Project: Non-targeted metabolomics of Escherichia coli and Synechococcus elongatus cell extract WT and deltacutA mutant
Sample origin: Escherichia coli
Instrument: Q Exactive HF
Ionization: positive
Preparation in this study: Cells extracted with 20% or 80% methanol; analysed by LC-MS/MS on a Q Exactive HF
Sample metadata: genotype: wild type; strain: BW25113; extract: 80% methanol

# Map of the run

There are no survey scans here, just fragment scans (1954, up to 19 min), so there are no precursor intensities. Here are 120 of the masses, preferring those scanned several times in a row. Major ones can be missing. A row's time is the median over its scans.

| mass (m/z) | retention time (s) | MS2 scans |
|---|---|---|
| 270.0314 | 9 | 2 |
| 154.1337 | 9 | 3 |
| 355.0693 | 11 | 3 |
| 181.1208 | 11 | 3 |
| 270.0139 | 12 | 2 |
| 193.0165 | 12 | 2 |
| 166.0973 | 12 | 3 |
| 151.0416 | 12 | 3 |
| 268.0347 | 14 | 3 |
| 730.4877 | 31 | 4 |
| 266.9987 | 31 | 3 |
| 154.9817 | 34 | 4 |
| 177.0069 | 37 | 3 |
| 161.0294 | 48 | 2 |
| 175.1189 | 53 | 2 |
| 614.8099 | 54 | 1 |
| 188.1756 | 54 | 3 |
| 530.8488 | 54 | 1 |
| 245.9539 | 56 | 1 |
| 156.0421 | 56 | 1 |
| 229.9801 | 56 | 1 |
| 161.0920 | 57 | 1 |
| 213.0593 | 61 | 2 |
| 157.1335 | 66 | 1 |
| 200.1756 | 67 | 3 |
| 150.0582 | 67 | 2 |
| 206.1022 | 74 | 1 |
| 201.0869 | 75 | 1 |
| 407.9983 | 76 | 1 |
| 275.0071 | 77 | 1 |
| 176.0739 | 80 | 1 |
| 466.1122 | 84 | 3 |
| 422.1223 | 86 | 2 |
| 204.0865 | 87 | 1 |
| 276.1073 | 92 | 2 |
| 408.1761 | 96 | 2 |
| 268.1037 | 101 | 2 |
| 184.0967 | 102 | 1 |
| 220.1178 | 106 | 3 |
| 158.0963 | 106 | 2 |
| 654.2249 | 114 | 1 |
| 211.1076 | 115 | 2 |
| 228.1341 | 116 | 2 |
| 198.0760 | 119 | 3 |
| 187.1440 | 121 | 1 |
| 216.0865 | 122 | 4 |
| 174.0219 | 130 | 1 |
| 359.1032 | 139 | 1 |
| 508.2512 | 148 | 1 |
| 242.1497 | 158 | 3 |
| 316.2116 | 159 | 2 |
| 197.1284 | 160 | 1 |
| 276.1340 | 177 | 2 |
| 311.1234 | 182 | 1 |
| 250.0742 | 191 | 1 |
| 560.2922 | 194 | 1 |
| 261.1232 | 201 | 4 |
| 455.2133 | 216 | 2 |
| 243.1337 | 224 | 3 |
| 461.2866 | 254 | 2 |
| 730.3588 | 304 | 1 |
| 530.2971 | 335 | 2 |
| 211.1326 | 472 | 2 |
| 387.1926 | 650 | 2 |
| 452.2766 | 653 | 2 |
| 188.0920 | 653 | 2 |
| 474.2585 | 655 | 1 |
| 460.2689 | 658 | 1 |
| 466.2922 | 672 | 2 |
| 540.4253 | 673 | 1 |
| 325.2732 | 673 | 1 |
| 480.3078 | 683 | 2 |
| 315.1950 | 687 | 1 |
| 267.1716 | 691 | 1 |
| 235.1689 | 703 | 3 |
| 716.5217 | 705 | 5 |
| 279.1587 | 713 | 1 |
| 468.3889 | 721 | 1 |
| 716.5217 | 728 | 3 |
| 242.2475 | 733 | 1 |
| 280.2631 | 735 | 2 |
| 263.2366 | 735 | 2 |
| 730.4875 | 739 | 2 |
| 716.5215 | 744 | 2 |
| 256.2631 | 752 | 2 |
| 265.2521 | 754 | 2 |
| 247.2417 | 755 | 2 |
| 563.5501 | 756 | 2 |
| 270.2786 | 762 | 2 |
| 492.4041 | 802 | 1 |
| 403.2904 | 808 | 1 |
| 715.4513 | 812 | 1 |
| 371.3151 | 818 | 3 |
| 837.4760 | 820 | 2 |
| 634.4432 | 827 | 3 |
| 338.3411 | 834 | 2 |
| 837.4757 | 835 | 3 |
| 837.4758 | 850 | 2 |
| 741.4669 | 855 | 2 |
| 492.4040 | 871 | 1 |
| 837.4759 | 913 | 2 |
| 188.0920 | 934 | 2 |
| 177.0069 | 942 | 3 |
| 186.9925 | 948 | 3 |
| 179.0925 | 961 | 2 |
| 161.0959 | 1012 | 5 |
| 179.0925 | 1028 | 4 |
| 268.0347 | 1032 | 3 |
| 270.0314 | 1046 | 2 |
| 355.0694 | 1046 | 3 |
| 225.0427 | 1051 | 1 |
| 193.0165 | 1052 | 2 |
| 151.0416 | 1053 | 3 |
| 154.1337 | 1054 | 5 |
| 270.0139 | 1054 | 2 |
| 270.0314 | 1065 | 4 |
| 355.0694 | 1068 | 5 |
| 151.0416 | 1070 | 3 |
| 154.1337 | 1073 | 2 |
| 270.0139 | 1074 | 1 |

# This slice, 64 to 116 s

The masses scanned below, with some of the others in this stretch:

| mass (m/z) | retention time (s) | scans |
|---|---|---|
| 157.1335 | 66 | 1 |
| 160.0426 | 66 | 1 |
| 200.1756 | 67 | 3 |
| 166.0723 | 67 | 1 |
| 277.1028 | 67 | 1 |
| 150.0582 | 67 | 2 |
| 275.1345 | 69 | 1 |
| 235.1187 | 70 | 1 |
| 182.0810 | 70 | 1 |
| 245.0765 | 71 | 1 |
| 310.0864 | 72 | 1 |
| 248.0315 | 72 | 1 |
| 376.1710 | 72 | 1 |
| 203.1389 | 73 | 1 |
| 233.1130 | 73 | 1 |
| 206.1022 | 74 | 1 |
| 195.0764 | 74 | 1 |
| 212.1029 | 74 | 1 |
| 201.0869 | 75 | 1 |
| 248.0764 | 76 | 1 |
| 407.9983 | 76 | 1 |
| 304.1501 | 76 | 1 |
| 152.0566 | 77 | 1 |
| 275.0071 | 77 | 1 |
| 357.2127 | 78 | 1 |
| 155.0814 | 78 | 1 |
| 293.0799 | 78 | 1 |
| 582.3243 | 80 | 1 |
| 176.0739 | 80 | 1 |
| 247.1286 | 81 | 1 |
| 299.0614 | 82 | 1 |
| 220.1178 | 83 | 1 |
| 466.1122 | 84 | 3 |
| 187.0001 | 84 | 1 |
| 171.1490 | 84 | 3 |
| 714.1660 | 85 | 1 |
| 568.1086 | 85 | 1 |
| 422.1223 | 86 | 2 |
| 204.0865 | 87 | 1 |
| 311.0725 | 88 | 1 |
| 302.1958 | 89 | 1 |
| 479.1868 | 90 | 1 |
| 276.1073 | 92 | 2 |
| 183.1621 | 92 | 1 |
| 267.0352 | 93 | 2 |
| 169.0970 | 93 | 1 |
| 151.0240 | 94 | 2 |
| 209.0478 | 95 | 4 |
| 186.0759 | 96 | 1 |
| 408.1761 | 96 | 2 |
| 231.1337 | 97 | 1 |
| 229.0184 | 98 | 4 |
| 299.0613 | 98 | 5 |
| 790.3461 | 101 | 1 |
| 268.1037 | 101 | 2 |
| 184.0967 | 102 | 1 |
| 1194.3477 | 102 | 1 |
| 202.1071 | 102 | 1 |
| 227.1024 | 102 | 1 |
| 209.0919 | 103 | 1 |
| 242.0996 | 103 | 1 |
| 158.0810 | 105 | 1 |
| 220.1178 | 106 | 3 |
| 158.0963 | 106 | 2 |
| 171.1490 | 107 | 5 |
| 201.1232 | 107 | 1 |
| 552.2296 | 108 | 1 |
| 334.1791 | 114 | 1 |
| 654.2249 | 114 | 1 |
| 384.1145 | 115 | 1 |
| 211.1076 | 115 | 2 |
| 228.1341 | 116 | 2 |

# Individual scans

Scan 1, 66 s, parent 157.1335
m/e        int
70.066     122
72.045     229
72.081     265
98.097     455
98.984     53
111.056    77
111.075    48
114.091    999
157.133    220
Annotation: Ion C8H17N2O+, likely [M+H]+ of C8H16N2O; structure open.
Structure candidates for C8H16N2O [M+H]+, most likely first: C=CNCCCCNC(C)=O (in silico) (14%) | something else (86%)
Peak assignments: m/z 157.133 C8H17N2O+ (precursor) | m/z 114.091 C6H12NO+ loss of C2H5N | m/z 98.097 C6H12N+ loss of C2H5NO | m/z 72.081 C4H10N+ loss of C4H7NO | m/z 72.045 C3H6NO+ loss of C5H11N | m/z 70.066 C4H8N+ loss of C4H9NO

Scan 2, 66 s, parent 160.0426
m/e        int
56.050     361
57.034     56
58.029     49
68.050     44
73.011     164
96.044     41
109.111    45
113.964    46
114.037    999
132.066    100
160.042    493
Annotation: Ion formula C6H10NO2S+; adduct and structure open. May be an in-source fragment.
Peak assignments: m/z 160.042 C6H10NO2S+ (precursor) | m/z 114.037 C5H8NS+ loss of CH2O2 | m/z 96.044 C5H6NO+ loss of CH4OS | m/z 73.011 C3H5S+ loss of C3H5NO2 | m/z 68.050 C4H6N+ loss of C2H4O2S | m/z 58.029 C2H4NO+ loss of C4H6OS | m/z 57.034 C3H5O+ loss of C3H5NOS | m/z 56.050 C3H6N+ loss of C3H4O2S

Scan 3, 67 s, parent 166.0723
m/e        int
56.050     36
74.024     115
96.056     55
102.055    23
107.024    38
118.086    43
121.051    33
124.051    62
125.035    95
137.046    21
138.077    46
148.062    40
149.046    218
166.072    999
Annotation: Ion C6H8N5O+, likely [M+H]+ of C6H7N5O; structure open.
Peak assignments: m/z 166.072 C6H8N5O+ (precursor) | m/z 149.046 C6H5N4O+ loss of NH3 | m/z 148.062 C6H6N5+ loss of H2O | m/z 138.077 C5H8N5+ loss of CO | m/z 137.046 C5H5N4O+ loss of CH3N | m/z 124.051 C5H6N3O+ loss of CH2N2 | m/z 121.051 C5H5N4+ loss of CH3NO | m/z 107.024 C5H3N2O+ loss of CH5N3 | m/z 96.056 C4H6N3+ loss of C2H2N2O | m/z 56.050 C3H6N+ loss of C3H2N4O

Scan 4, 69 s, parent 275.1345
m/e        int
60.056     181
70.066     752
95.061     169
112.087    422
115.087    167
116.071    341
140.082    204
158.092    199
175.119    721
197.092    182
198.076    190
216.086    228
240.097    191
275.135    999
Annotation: Level 3: C10H18N4O5 | [M+H]+ | 5-carbamimidamido-2-(3-carboxypropanoylamino)pentanoic acid or isomer | N=C(N)NCCCC(NC(=O)CCC(=O)O)C(=O)O.
Peak assignments: m/z 275.135 C10H19N4O5+ (precursor) | m/z 240.097 C10H14N3O4+ loss of H2O + NH3 | m/z 216.086 C9H14NO5+ loss of CH5N3 | m/z 198.076 C9H12NO4+ loss of CH7N3O | m/z 197.092 C9H13N2O3+ loss of CH6N2O2 | m/z 175.119 C6H15N4O2+ loss of C4H4O3 | m/z 158.092 C6H12N3O2+ loss of C4H7NO3 | m/z 140.082 C6H10N3O+ loss of C4H9NO4 | m/z 116.071 C5H10NO2+ loss of C5H9N3O3 | m/z 112.087 C5H10N3+ loss of C5H9NO5 | m/z 95.061 C5H7N2+ loss of C5H12N2O5 | m/z 70.066 C4H8N+

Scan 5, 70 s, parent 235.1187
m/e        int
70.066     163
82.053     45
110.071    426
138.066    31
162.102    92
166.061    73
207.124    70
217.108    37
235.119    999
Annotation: Ion formula C11H15N4O2+; adduct and structure open.
Peak assignments: m/z 235.119 C11H15N4O2+ (precursor) | m/z 217.108 C11H13N4O+ loss of H2O | m/z 207.124 C10H15N4O+ loss of CO | m/z 166.061 C7H8N3O2+ loss of C4H7N | m/z 162.102 C9H12N3+ loss of C2H3NO2 | m/z 138.066 C6H8N3O+ loss of C5H7NO | m/z 110.071 C5H8N3+ loss of C6H7NO2 | m/z 70.066 C4H8N+ loss of C7H7N3O2

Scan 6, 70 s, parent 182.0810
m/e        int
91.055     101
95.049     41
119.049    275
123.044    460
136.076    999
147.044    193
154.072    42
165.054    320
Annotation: Putatively Tyrosine (C9H11NO3, [M+H]+): NC(Cc1ccc(O)cc1)C(=O)O No standard was run, so an isomer is possible.
Peak assignments: m/z 165.054 C9H9O3+ loss of NH3 | m/z 147.044 C9H7O2+ loss of H2O + NH3 | m/z 136.076 C8H10NO+ loss of CH2O2 | m/z 123.044 C7H7O2+ loss of C2H5NO | m/z 119.049 C8H7O+ loss of CH5NO2 | m/z 95.049 C6H7O+ loss of C3H5NO2 | m/z 91.055 C7H7+ loss of C2H5NO3

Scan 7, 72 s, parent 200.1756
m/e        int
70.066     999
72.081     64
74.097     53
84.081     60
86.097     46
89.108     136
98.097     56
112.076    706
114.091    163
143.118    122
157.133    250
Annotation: Ion C10H22N3O+, likely [M+H]+ of C10H21N3O; structure open.
Peak assignments: m/z 157.133 C8H17N2O+ loss of C2H5N | m/z 143.118 C7H15N2O+ loss of C3H7N | m/z 114.091 C6H12NO+ loss of C4H10N2 | m/z 112.076 C6H10NO+ loss of C4H12N2 | m/z 98.097 C6H12N+ loss of C4H10N2O | m/z 89.108 C4H13N2+ loss of C6H9NO | m/z 86.097 C5H12N+ loss of C5H10N2O | m/z 84.081 C5H10N+ loss of C5H12N2O | m/z 74.097 C4H12N+ loss of C6H10N2O | m/z 72.081 C4H10N+ loss of C6H12N2O | m/z 70.066 C4H8N+ loss of C6H14N2O

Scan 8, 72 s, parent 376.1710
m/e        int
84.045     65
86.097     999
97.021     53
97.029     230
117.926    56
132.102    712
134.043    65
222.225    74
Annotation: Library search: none. Candidate ion formulas, none certain: C15H26N3O8+, score 0.52. If right, neutral C15H25N3O8, [M+H]+. If C15H26N3O8+: peaks explained: 132.102 C6H14NO2+, 97.029 C5H5O2+, 86.097 C5H12N+, 84.045 C4H6NO+.

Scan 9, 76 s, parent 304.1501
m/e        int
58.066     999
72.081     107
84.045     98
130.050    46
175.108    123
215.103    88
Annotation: Ion C12H22N3O6+, likely [M+H]+ of C12H21N3O6; structure open. This scan alone may not settle the call.
Structure candidates for C12H21N3O6 [M+H]+, most likely first: gamma-Glu-Val-Gly, CC(C)C(NC(=O)CCC(N)C(=O)O)C(=O)NCC(=O)O (16%) | something else (84%)
Peak assignments: m/z 215.103 C9H15N2O4+ loss of C3H7NO2 | m/z 175.108 C7H15N2O3+ loss of C5H7NO3 | m/z 130.050 C5H8NO3+ loss of C7H14N2O3 | m/z 84.045 C4H6NO+ | m/z 72.081 C4H10N+ | m/z 58.066 C3H8N+

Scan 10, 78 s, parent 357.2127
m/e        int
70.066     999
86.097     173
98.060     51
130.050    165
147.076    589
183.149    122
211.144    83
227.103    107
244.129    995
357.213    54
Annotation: Ion C16H29N4O5+, likely [M+H]+ of C16H28N4O5; structure open.
Structure candidates for C16H28N4O5 [M+H]+, most likely first: Leu-Pro-Gln, CC(C)CC(N)C(=O)N1CCCC1C(=O)NC(CCC(N)=O)C(=O)O (24%) | Ile-Pro-Gln, CCC(C)C(N)C(=O)N1CCCC1C(=O)NC(CCC(N)=O)C(=O)O (15%) | something else (61%)
Peak assignments: m/z 357.213 C16H29N4O5+ (precursor) | m/z 244.129 C10H18N3O4+ loss of C6H11NO | m/z 227.103 C10H15N2O4+ loss of C6H14N2O | m/z 211.144 C11H19N2O2+ loss of C5H10N2O3 | m/z 183.149 C10H19N2O+ loss of C6H10N2O4 | m/z 147.076 C5H11N2O3+ | m/z 130.050 C5H8NO3+ | m/z 98.060 C5H8NO+ | m/z 86.097 C5H12N+ | m/z 70.066 C4H8N+

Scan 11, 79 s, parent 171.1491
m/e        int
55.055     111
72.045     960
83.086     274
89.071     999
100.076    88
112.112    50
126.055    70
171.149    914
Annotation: Ion C9H19N2O+, likely [M+H]+ of C9H18N2O; structure open.
Structure candidates for C9H18N2O [M+H]+, most likely first: 3-Cyclohexyl-1,1-dimethylurea, CN(C)C(=O)NC1CCCCC1 (28%) | something else (72%)
Peak assignments: m/z 171.149 C9H19N2O+ (precursor) | m/z 112.112 C7H14N+ loss of C2H5NO | m/z 100.076 C5H10NO+ loss of C4H9N | m/z 89.071 C3H9N2O+ loss of C6H10 | m/z 83.086 C6H11+ loss of C3H8N2O | m/z 72.045 C3H6NO+ loss of C6H13N | m/z 55.055 C4H7+ loss of C5H12N2O

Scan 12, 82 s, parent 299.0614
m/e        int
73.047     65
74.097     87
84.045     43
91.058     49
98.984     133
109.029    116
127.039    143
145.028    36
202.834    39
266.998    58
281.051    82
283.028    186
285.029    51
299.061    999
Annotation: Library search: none. No confident formula. Neutral losses: H2O to 281.051. Small ions: 84.045 C4H6NO+, 74.097 C4H12N+. Often a marker: 84.045 (glutamate or glutamine fragment); isomers are possible.

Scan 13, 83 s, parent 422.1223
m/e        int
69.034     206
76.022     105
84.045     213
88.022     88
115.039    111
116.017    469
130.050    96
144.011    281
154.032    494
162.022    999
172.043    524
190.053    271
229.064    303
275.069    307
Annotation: Ion C15H24N3O9S+, likely [M+H]+ of C15H23N3O9S; structure open. Class: Carboxylic acids and derivatives.
Structure candidates for C15H23N3O9S [M+H]+, most likely first: CC(SCC(NC(=O)CCC(N)C(=O)O)C(=O)NCC(=O)O)C(C=O)C(=O)O (in silico) (5%) | NC(CCC(=O)NC(CSC1CC(=O)C(O)C1O)C(=O)NCC(=O)O)C(=O)O (5%) | something else (90%)
Peak assignments: m/z 275.069 C10H15N2O5S+ loss of C5H9NO4 | m/z 172.043 C7H10NO2S+ | m/z 162.022 C5H8NO3S+ | m/z 154.032 C7H8NOS+ | m/z 144.011 C5H6NO2S+ | m/z 130.050 C5H8NO3+ | m/z 116.017 C4H6NOS+ | m/z 115.039 C5H7O3+ | m/z 88.022 C3H6NS+ | m/z 84.045 C4H6NO+ | m/z 76.022 C2H6NS+ | m/z 69.034 C4H5O+

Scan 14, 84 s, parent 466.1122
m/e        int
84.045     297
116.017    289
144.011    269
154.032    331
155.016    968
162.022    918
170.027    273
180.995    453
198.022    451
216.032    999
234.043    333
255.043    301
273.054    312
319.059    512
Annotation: Ion C16H24N3O11S+, likely [M+H]+ of C16H23N3O11S; structure open.
Peak assignments: m/z 319.059 C11H15N2O7S+ loss of C5H9NO4 | m/z 273.054 C10H13N2O5S+ loss of C6H11NO6 | m/z 234.043 C8H12NO5S+ | m/z 216.032 C8H10NO4S+ | m/z 198.022 C8H8NO3S+ | m/z 180.995 C8H5O3S+ | m/z 170.027 C7H8NO2S+ | m/z 162.022 C5H8NO3S+ | m/z 155.016 C7H7O2S+ | m/z 154.032 C7H8NOS+ | m/z 144.011 C5H6NO2S+ | m/z 116.017 C4H6NOS+ | m/z 84.045 C4H6NO+

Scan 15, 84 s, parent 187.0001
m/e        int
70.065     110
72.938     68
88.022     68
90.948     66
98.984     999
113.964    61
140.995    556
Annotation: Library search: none. No confident formula. Neutral losses: CH2O2 to 140.995.

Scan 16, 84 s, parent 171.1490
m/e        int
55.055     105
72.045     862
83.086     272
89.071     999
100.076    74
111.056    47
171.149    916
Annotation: Ion C9H19N2O+, likely [M+H]+ of C9H18N2O; structure open.
Structure candidates for C9H18N2O [M+H]+, most likely first: 3-Cyclohexyl-1,1-dimethylurea, CN(C)C(=O)NC1CCCCC1 (28%) | something else (72%)
Peak assignments: m/z 171.149 C9H19N2O+ (precursor) | m/z 100.076 C5H10NO+ loss of C4H9N | m/z 89.071 C3H9N2O+ loss of C6H10 | m/z 83.086 C6H11+ loss of C3H8N2O | m/z 72.045 C3H6NO+ loss of C6H13N | m/z 55.055 C4H7+ loss of C5H12N2O

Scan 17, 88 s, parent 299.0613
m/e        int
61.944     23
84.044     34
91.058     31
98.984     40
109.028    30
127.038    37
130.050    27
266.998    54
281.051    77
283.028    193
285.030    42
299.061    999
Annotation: Reads as metal adduct ion.

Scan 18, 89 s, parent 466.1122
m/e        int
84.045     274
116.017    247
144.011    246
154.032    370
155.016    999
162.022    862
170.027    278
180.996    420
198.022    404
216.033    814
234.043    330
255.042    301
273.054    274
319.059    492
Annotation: Ion C16H24N3O11S+, likely [M+H]+ of C16H23N3O11S; structure open.
Peak assignments: m/z 319.059 C11H15N2O7S+ loss of C5H9NO4 | m/z 273.054 C10H13N2O5S+ loss of C6H11NO6 | m/z 234.043 C8H12NO5S+ | m/z 216.033 C8H10NO4S+ | m/z 198.022 C8H8NO3S+ | m/z 180.996 C8H5O3S+ | m/z 170.027 C7H8NO2S+ | m/z 162.022 C5H8NO3S+ | m/z 155.016 C7H7O2S+ | m/z 154.032 C7H8NOS+ | m/z 144.011 C5H6NO2S+ | m/z 116.017 C4H6NOS+ | m/z 84.045 C4H6NO+

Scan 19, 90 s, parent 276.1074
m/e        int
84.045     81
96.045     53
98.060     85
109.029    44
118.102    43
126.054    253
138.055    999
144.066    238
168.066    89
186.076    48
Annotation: Likely N-Acetylmuramic Acid, CC(=O)NC1C(O)OC(CO)C(O)C1OC(C)C(=O)O (C11H19NO8, [M+H-H2O]+).
Structure candidates, most likely first: N-Acetylmuramic Acid, CC(=O)NC1C(O)OC(CO)C(O)C1OC(C)C(=O)O as [M+H-H2O]+ (77%) | CC(O)=NC1C2OCC(O2)C(O)C1OC(C)C(=O)O as [M+H]+ (13%) | something else (10%)
Peak assignments: m/z 186.076 C8H12NO4+ loss of C3H6O3 | m/z 168.066 C8H10NO3+ loss of C3H8O4 | m/z 144.066 C6H10NO3+ loss of C5H8O4 | m/z 138.055 C7H8NO2+ loss of C4H10O5 | m/z 126.054 C6H8NO2+ loss of C5H10O5 | m/z 109.029 C6H5O2+ loss of C5H13NO5 | m/z 98.060 C5H8NO+ loss of C6H10O6 | m/z 96.045 C5H6NO+ loss of C6H12O6 | m/z 84.045 C4H6NO+ loss of C7H12O6

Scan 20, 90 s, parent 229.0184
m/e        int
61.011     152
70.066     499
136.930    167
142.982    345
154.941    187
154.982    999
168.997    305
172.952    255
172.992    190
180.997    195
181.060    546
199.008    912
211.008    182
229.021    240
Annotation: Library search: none. No confident formula. Neutral losses: H2O to 211.008, CH2O to 199.008, C2H4O2 to 168.997.

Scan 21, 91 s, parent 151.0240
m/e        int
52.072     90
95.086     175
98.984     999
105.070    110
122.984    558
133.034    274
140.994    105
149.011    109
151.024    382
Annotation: Reads as inorganic or metal-containing ion. This scan alone may not settle the call.

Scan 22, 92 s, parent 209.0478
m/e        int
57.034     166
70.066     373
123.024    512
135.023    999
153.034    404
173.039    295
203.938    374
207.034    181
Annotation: Probably not a sample metabolite as such: calcium adduct ion, CaC9H13O3+.

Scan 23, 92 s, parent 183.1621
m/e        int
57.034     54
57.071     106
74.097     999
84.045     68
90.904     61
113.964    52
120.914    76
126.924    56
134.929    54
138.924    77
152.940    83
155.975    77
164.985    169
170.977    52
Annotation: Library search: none. No confident formula. Small ions: 74.097 C4H12N+.

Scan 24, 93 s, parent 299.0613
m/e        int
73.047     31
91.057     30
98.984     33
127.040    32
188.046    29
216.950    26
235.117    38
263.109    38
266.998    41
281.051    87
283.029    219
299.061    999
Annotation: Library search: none. No confident formula. Neutral losses: H2O to 281.051.

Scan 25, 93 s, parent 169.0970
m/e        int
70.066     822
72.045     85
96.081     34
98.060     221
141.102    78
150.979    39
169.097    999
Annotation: Likely Cyclo(-Ala-Pro), CC1N=C(O)C2CCCN2C1=O (C8H12N2O2, [M+H]+).
Structure candidates for C8H12N2O2 [M+H]+, most likely first: Cyclo(-Ala-Pro), CC1N=C(O)C2CCCN2C1=O (70%) | something else (30%)
Peak assignments: m/z 169.097 C8H13N2O2+ (precursor) | m/z 141.102 C7H13N2O+ loss of CO | m/z 98.060 C5H8NO+ loss of C3H5NO | m/z 96.081 C6H10N+ loss of C2H3NO2 | m/z 72.045 C3H6NO+ loss of C5H7NO | m/z 70.066 C4H8N+ pyrrolinium (proline/pyrrolidine immonium)

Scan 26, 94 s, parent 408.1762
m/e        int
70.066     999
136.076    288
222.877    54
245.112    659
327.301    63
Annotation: [M+H]+ of C19H25N3O7; a weak lead is Tyr-Pro-Glu, NC(Cc1ccc(O)cc1)C(=O)N1CCCC1C(=O)NC(CCC(=O)O)C(=O)O or something close to it.
Structure candidates for C19H25N3O7 [M+H]+, most likely first: Tyr-Pro-Glu, NC(Cc1ccc(O)cc1)C(=O)N1CCCC1C(=O)NC(CCC(=O)O)C(=O)O (36%) | something else (64%)
Peak assignments: m/z 136.076 C8H10NO+ | m/z 70.066 C4H8N+

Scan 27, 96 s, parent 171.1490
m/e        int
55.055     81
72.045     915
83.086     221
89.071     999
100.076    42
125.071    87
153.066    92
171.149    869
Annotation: Ion C9H19N2O+, likely [M+H]+ of C9H18N2O; structure open.
Structure candidates for C9H18N2O [M+H]+, most likely first: 3-Cyclohexyl-1,1-dimethylurea, CN(C)C(=O)NC1CCCCC1 (28%) | something else (72%)
Peak assignments: m/z 171.149 C9H19N2O+ (precursor) | m/z 100.076 C5H10NO+ loss of C4H9N | m/z 89.071 C3H9N2O+ loss of C6H10 | m/z 83.086 C6H11+ loss of C3H8N2O | m/z 72.045 C3H6NO+ loss of C6H13N | m/z 55.055 C4H7+ loss of C5H12N2O

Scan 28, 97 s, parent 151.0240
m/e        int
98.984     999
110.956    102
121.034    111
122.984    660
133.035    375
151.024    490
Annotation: Reads as inorganic or metal-containing ion. This scan alone may not settle the call.

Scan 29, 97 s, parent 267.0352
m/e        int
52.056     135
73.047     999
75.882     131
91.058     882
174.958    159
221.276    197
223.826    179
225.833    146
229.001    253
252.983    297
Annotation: Reads as siloxane background ion. This scan alone may not settle the call.

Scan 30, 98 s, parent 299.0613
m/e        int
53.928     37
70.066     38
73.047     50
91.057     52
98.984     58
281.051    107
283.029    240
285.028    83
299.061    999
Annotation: Reads as metal adduct ion.

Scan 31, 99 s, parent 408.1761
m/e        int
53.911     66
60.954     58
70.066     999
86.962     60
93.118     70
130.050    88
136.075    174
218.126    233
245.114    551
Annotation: [M+H]+ of C19H25N3O7; a weak lead is Tyr-Pro-Glu, NC(Cc1ccc(O)cc1)C(=O)N1CCCC1C(=O)NC(CCC(=O)O)C(=O)O or something close to it.
Structure candidates for C19H25N3O7 [M+H]+, most likely first: Tyr-Pro-Glu, NC(Cc1ccc(O)cc1)C(=O)N1CCCC1C(=O)NC(CCC(=O)O)C(=O)O (36%) | something else (64%)
Peak assignments: m/z 245.114 C10H17N2O5+ loss of C9H9NO2 | m/z 136.075 C8H10NO+ | m/z 130.050 C5H8NO3+ | m/z 70.066 C4H8N+

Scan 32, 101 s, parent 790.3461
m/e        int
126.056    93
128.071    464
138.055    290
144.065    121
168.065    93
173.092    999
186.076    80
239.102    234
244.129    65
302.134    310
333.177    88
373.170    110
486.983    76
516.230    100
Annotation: [M+H]+ of C32H51N7O16; a weak lead is CC(=O)NC1C2OCC(O2)C(O)C1OC(C)C(=O)NC(C)C(=O)NC(CCC(=O)NC(CCCC(N)C(=O)O)C(=O)NC(C)C(=O)NC(C)C(=O)O)C(=O)O or something close to it. Class: Carboxylic acids and derivatives.
Structure candidates, most likely first: CC(=O)NC1C2OCC(O2)C(O)C1OC(C)C(=O)NC(C)C(=O)NC(CCC(=O)NC(CCCC(N)C(=O)O)C(=O)NC(C)C(=O)NC(C)C(=O)O)C(=O)O as [M+H]+ (12%) | CC(=O)NC1C(O)OC(CO)C(O)C1OC(C)C(=O)NC(C)C(=O)NC(CCC(=O)NC(CCCC(N)C(=O)O)C(=O)NC(C)C(=O)NC(C)C(=O)O)C(=O)O as [M+H-H2O]+ (4%) | something else (84%)
Peak assignments: m/z 333.177 C13H25N4O6+ | m/z 302.134 C12H20N3O6+ | m/z 244.129 C10H18N3O4+ | m/z 239.102 C9H13N5O3+• | m/z 186.076 C8H12NO4+ | m/z 173.092 C7H13N2O3+ | m/z 168.065 C8H10NO3+ | m/z 144.065 C6H10NO3+ | m/z 138.055 C7H8NO2+ | m/z 128.071 C6H10NO2+ | m/z 126.056 C6H8NO2+

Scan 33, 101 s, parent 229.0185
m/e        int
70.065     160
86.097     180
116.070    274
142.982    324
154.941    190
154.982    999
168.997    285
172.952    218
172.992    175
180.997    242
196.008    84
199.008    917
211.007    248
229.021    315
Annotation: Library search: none. No confident formula. Neutral losses: CH2O to 199.008, C2H4O2 to 168.997.

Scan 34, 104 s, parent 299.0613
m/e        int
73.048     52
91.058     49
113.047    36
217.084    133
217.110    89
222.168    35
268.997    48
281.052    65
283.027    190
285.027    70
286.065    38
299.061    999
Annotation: Reads as metal adduct ion.

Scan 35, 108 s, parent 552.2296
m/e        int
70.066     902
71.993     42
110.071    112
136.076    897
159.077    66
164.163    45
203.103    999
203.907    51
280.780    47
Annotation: [M+H]+ of C24H33N5O10; a weak lead is CC(NC(=O)C(N)CC(=O)O)C(=O)NC(Cc1ccc(O)cc1)C(=O)N1CCCC1C(=O)NC(CO)C(=O)O or something close to it.
Structure candidates for C24H33N5O10 [M+H]+, most likely first: CC(NC(=O)C(N)CC(=O)O)C(=O)NC(Cc1ccc(O)cc1)C(=O)N1CCCC1C(=O)NC(CO)C(=O)O (24%) | NCC(=O)NC(CCC(=O)O)C(=O)NC(Cc1ccc(O)cc1)C(=O)N1CCCC1C(=O)NC(CO)C(=O)O (in silico) (3%) | something else (73%)
Peak assignments: m/z 203.103 C8H15N2O4+ | m/z 159.077 C6H11N2O3+ | m/z 136.076 C8H10NO+ | m/z 110.071 C5H8N3+ | m/z 70.066 C4H8N+

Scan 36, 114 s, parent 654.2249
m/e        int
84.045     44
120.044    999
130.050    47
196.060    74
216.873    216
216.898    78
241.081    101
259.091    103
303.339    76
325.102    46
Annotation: Ion C27H36N5O14+, likely [M+H]+ of C27H35N5O14; structure open.
Structure candidates for C27H35N5O14 [M+H]+, most likely first: Nc1ccc(C(=O)NC(CCC(=O)NC(CCC(=O)NC(CCC(=O)NC(CCC(=O)O)C(=O)O)C(=O)O)C(=O)O)C(=O)O)cc1 (in silico) (22%) | something else (78%)
Peak assignments: m/z 259.091 C8H13N5O5+• | m/z 241.081 C10H13N2O5+ | m/z 196.060 C9H10NO4+ | m/z 130.050 C5H8NO3+ | m/z 120.044 C7H6NO+ | m/z 84.045 C4H6NO+

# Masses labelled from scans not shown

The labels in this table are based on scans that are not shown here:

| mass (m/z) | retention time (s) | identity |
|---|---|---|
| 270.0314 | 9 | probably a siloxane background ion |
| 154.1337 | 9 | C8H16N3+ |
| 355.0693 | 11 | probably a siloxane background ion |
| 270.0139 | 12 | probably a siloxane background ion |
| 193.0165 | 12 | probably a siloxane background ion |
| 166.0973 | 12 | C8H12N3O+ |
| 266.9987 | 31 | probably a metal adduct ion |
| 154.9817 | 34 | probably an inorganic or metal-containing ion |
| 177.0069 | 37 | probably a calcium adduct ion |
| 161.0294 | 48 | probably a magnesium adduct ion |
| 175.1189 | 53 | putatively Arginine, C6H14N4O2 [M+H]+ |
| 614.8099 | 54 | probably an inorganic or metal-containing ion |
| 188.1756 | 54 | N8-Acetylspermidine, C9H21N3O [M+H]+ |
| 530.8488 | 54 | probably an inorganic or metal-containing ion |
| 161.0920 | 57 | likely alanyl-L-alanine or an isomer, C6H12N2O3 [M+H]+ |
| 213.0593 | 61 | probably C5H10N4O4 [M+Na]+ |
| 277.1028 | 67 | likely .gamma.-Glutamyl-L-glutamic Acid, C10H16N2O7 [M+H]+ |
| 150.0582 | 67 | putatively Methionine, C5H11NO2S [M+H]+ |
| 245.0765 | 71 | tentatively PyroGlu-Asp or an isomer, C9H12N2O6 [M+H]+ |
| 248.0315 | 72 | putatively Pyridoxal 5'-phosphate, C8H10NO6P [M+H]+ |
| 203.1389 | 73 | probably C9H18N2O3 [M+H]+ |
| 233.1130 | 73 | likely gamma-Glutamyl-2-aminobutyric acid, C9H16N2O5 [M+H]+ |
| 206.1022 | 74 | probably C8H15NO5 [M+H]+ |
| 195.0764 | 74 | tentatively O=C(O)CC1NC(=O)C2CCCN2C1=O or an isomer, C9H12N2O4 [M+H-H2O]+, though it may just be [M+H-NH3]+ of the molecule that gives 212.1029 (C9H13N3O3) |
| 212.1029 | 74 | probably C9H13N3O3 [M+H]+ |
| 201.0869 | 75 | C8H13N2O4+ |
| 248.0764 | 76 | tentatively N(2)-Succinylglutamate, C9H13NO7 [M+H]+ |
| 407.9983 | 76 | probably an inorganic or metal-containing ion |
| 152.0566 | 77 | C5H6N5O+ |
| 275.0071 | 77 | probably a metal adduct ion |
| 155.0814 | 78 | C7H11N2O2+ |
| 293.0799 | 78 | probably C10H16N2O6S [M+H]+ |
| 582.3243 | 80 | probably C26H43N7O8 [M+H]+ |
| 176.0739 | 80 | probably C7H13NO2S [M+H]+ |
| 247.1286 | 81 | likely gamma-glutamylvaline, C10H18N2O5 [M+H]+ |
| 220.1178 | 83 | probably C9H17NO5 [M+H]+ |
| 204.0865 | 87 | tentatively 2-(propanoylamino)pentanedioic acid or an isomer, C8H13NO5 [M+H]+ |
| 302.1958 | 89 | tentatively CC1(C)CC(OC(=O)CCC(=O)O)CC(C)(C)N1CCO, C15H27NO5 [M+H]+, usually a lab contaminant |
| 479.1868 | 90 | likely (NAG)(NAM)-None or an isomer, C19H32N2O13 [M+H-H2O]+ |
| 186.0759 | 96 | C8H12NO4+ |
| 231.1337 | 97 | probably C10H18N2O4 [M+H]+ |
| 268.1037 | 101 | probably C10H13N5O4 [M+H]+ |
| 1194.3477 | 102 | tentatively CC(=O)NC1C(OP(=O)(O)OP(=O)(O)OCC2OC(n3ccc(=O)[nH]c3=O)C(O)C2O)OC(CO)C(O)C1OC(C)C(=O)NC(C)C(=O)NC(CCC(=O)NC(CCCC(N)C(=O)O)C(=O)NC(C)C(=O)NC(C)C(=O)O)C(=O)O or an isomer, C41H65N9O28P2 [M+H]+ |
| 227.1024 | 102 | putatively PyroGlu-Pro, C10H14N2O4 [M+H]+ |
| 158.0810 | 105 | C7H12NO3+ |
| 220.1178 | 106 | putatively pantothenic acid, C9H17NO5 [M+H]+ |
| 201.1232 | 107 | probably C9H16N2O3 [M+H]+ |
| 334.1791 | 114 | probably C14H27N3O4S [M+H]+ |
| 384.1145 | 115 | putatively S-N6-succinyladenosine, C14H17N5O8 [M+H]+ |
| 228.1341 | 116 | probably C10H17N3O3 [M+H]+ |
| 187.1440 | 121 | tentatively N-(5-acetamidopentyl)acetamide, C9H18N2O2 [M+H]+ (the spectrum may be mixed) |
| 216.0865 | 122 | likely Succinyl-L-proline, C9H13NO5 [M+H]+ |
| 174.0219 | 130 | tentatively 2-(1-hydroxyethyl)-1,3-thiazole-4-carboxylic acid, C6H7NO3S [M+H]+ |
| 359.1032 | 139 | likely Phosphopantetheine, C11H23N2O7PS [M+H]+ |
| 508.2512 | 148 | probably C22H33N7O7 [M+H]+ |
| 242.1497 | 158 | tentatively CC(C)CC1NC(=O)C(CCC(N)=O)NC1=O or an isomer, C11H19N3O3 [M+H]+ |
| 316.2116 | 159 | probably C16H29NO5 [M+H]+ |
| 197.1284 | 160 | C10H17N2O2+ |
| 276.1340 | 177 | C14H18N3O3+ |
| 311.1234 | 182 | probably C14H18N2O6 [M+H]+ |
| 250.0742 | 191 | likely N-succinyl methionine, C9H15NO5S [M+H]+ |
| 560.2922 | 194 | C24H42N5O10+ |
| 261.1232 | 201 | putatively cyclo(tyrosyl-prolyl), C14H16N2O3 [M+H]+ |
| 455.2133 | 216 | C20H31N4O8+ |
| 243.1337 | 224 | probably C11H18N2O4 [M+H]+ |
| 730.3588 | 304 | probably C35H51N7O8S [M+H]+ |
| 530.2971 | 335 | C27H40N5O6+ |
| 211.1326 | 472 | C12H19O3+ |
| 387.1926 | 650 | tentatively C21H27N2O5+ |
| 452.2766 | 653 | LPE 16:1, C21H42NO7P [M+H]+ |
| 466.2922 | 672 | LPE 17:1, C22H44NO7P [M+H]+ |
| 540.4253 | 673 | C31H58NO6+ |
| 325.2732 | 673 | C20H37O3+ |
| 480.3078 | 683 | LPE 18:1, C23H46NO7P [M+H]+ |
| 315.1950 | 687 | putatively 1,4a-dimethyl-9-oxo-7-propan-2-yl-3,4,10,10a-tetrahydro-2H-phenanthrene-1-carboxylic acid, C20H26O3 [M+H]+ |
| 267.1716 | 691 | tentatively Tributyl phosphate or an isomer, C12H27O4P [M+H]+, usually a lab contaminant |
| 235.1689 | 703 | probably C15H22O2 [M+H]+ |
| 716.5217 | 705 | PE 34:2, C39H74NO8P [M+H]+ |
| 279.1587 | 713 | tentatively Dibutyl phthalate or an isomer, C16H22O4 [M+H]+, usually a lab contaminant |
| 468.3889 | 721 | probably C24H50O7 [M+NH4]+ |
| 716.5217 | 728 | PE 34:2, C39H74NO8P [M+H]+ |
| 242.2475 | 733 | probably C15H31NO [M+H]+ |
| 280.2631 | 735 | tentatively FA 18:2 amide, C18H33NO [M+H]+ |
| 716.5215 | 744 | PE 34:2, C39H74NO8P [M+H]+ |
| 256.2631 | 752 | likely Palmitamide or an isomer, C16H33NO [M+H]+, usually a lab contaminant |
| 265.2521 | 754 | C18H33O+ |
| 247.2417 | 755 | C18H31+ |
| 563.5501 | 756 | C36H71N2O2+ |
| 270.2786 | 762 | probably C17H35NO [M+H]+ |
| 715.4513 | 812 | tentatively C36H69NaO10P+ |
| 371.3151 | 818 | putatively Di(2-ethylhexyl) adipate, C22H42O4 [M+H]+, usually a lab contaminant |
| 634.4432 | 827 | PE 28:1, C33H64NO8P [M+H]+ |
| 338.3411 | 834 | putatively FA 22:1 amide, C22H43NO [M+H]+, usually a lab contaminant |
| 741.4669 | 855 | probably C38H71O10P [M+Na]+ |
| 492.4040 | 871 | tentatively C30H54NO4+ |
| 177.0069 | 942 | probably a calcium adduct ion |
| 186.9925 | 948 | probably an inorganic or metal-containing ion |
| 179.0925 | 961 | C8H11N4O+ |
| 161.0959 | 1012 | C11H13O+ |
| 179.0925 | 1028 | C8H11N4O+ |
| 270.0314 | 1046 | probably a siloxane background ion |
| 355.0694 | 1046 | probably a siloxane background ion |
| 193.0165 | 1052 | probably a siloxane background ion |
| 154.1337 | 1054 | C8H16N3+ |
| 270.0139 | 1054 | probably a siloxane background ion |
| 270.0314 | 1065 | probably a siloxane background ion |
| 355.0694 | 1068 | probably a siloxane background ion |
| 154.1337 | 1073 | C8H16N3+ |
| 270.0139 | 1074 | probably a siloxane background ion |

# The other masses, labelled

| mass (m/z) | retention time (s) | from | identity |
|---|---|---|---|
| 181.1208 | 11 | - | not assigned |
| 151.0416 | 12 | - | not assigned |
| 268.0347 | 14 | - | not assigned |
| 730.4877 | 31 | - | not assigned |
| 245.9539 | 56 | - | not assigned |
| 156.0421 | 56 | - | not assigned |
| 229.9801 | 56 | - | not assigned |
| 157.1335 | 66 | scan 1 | probably C8H16N2O [M+H]+ |
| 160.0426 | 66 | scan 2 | C6H10NO2S+ |
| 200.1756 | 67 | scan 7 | probably C10H21N3O [M+H]+ |
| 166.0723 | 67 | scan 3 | probably C6H7N5O [M+H]+ |
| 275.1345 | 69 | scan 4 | tentatively 5-carbamimidamido-2-(3-carboxypropanoylamino)pentanoic acid or an isomer, C10H18N4O5 [M+H]+ |
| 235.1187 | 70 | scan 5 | C11H15N4O2+ |
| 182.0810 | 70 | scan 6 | putatively Tyrosine, C9H11NO3 [M+H]+ |
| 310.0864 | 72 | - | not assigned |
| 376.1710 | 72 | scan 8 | not assigned |
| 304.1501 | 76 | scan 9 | probably C12H21N3O6 [M+H]+ |
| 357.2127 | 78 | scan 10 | probably C16H28N4O5 [M+H]+ |
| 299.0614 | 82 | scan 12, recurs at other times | not assigned (perhaps background, or a peak's tail) |
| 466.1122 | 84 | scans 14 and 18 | probably C16H23N3O11S [M+H]+ |
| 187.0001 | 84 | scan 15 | not assigned |
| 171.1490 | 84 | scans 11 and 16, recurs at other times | probably C9H18N2O [M+H]+ (perhaps background, or a peak's tail) |
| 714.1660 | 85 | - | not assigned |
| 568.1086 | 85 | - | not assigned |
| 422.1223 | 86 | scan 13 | probably C15H23N3O9S [M+H]+ |
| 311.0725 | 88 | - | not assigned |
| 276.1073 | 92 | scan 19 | likely N-Acetylmuramic Acid, C11H19NO8 [M+H-H2O]+ |
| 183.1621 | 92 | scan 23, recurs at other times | not assigned (perhaps background, or a peak's tail) |
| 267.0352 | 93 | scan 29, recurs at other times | probably a siloxane background ion (perhaps background, or a peak's tail) |
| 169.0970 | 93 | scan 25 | likely Cyclo(-Ala-Pro), C8H12N2O2 [M+H]+ |
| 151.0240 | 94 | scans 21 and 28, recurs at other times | probably an inorganic or metal-containing ion (perhaps background, or a peak's tail) |
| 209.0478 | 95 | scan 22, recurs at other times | probably a calcium adduct ion (perhaps background, or a peak's tail) |
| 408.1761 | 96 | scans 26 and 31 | tentatively Tyr-Pro-Glu or an isomer, C19H25N3O7 [M+H]+ |
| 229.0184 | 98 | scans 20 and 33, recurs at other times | not assigned (perhaps background, or a peak's tail) |
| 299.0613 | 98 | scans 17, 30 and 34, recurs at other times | probably a metal adduct ion (perhaps background, or a peak's tail) |
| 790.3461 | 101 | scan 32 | tentatively CC(=O)NC1C2OCC(O2)C(O)C1OC(C)C(=O)NC(C)C(=O)NC(CCC(=O)NC(CCCC(N)C(=O)O)C(=O)NC(C)C(=O)NC(C)C(=O)O)C(=O)O or an isomer, C32H51N7O16 [M+H]+ |
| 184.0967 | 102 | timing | probably [M+H-2H2O]+ of the molecule that gives 220.1178 (putatively pantothenic acid) |
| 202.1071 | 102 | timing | probably [M+H-H2O]+ of the molecule that gives 220.1178 (putatively pantothenic acid) |
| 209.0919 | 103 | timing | probably [M+H-H2O]+ of the molecule that gives 227.1024 (putatively PyroGlu-Pro) |
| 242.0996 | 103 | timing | probably [M+Na]+ of the molecule that gives 220.1178 (putatively pantothenic acid) |
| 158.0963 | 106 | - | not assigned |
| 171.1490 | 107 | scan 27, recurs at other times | probably C9H18N2O [M+H]+ (perhaps background, or a peak's tail) |
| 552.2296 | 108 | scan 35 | tentatively CC(NC(=O)C(N)CC(=O)O)C(=O)NC(Cc1ccc(O)cc1)C(=O)N1CCCC1C(=O)NC(CO)C(=O)O or an isomer, C24H33N5O10 [M+H]+ |
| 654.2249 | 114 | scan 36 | probably C27H35N5O14 [M+H]+ |
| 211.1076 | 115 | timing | probably [M+H-NH3]+ of the molecule that gives 228.1341 (C10H17N3O3) |
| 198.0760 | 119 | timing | probably [M+H-H2O]+ of the molecule that gives 216.0865 (likely Succinyl-L-proline) |
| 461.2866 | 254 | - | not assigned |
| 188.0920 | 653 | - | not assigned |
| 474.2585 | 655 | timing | probably [M+Na]+ of the molecule that gives 452.2766 (LPE 16:1) |
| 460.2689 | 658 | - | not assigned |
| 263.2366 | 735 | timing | probably [M+H-NH3]+ of the molecule that gives 280.2631 (tentatively FA 18:2 amide) |
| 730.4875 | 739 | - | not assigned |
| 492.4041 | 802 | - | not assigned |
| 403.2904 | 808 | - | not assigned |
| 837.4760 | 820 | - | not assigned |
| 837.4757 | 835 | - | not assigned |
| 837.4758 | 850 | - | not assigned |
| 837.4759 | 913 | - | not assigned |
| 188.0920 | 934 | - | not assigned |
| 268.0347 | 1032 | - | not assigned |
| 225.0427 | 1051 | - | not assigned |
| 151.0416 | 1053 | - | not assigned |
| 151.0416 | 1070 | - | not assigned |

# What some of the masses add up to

- At 102 s, 2 masses probably come from one molecule, putatively PyroGlu-Pro (C10H14N2O4): 227.1024 [M+H]+ and 209.0919 [M+H-H2O]+.
- At 106 s, 4 masses probably come from one molecule, putatively pantothenic acid (C9H17NO5): 220.1178 [M+H]+, 242.0996 [M+Na]+, 202.1071 [M+H-H2O]+ and 184.0967 [M+H-2H2O]+.
- At 116 s, 2 masses probably come from one molecule, C10H17N3O3: 228.1341 [M+H]+ and 211.1076 [M+H-NH3]+.
- At 122 s, 2 masses probably come from one molecule, likely Succinyl-L-proline (C9H13NO5): 216.0865 [M+H]+ and 198.0760 [M+H-H2O]+.
- At 653 s, 2 masses probably come from one molecule, LPE 16:1 (C21H42NO7P): 452.2766 [M+H]+ and 474.2585 [M+Na]+.
- At 735 s, 2 masses probably come from one molecule, tentatively FA 18:2 amide (C18H33NO): 280.2631 [M+H]+ and 263.2366 [M+H-NH3]+.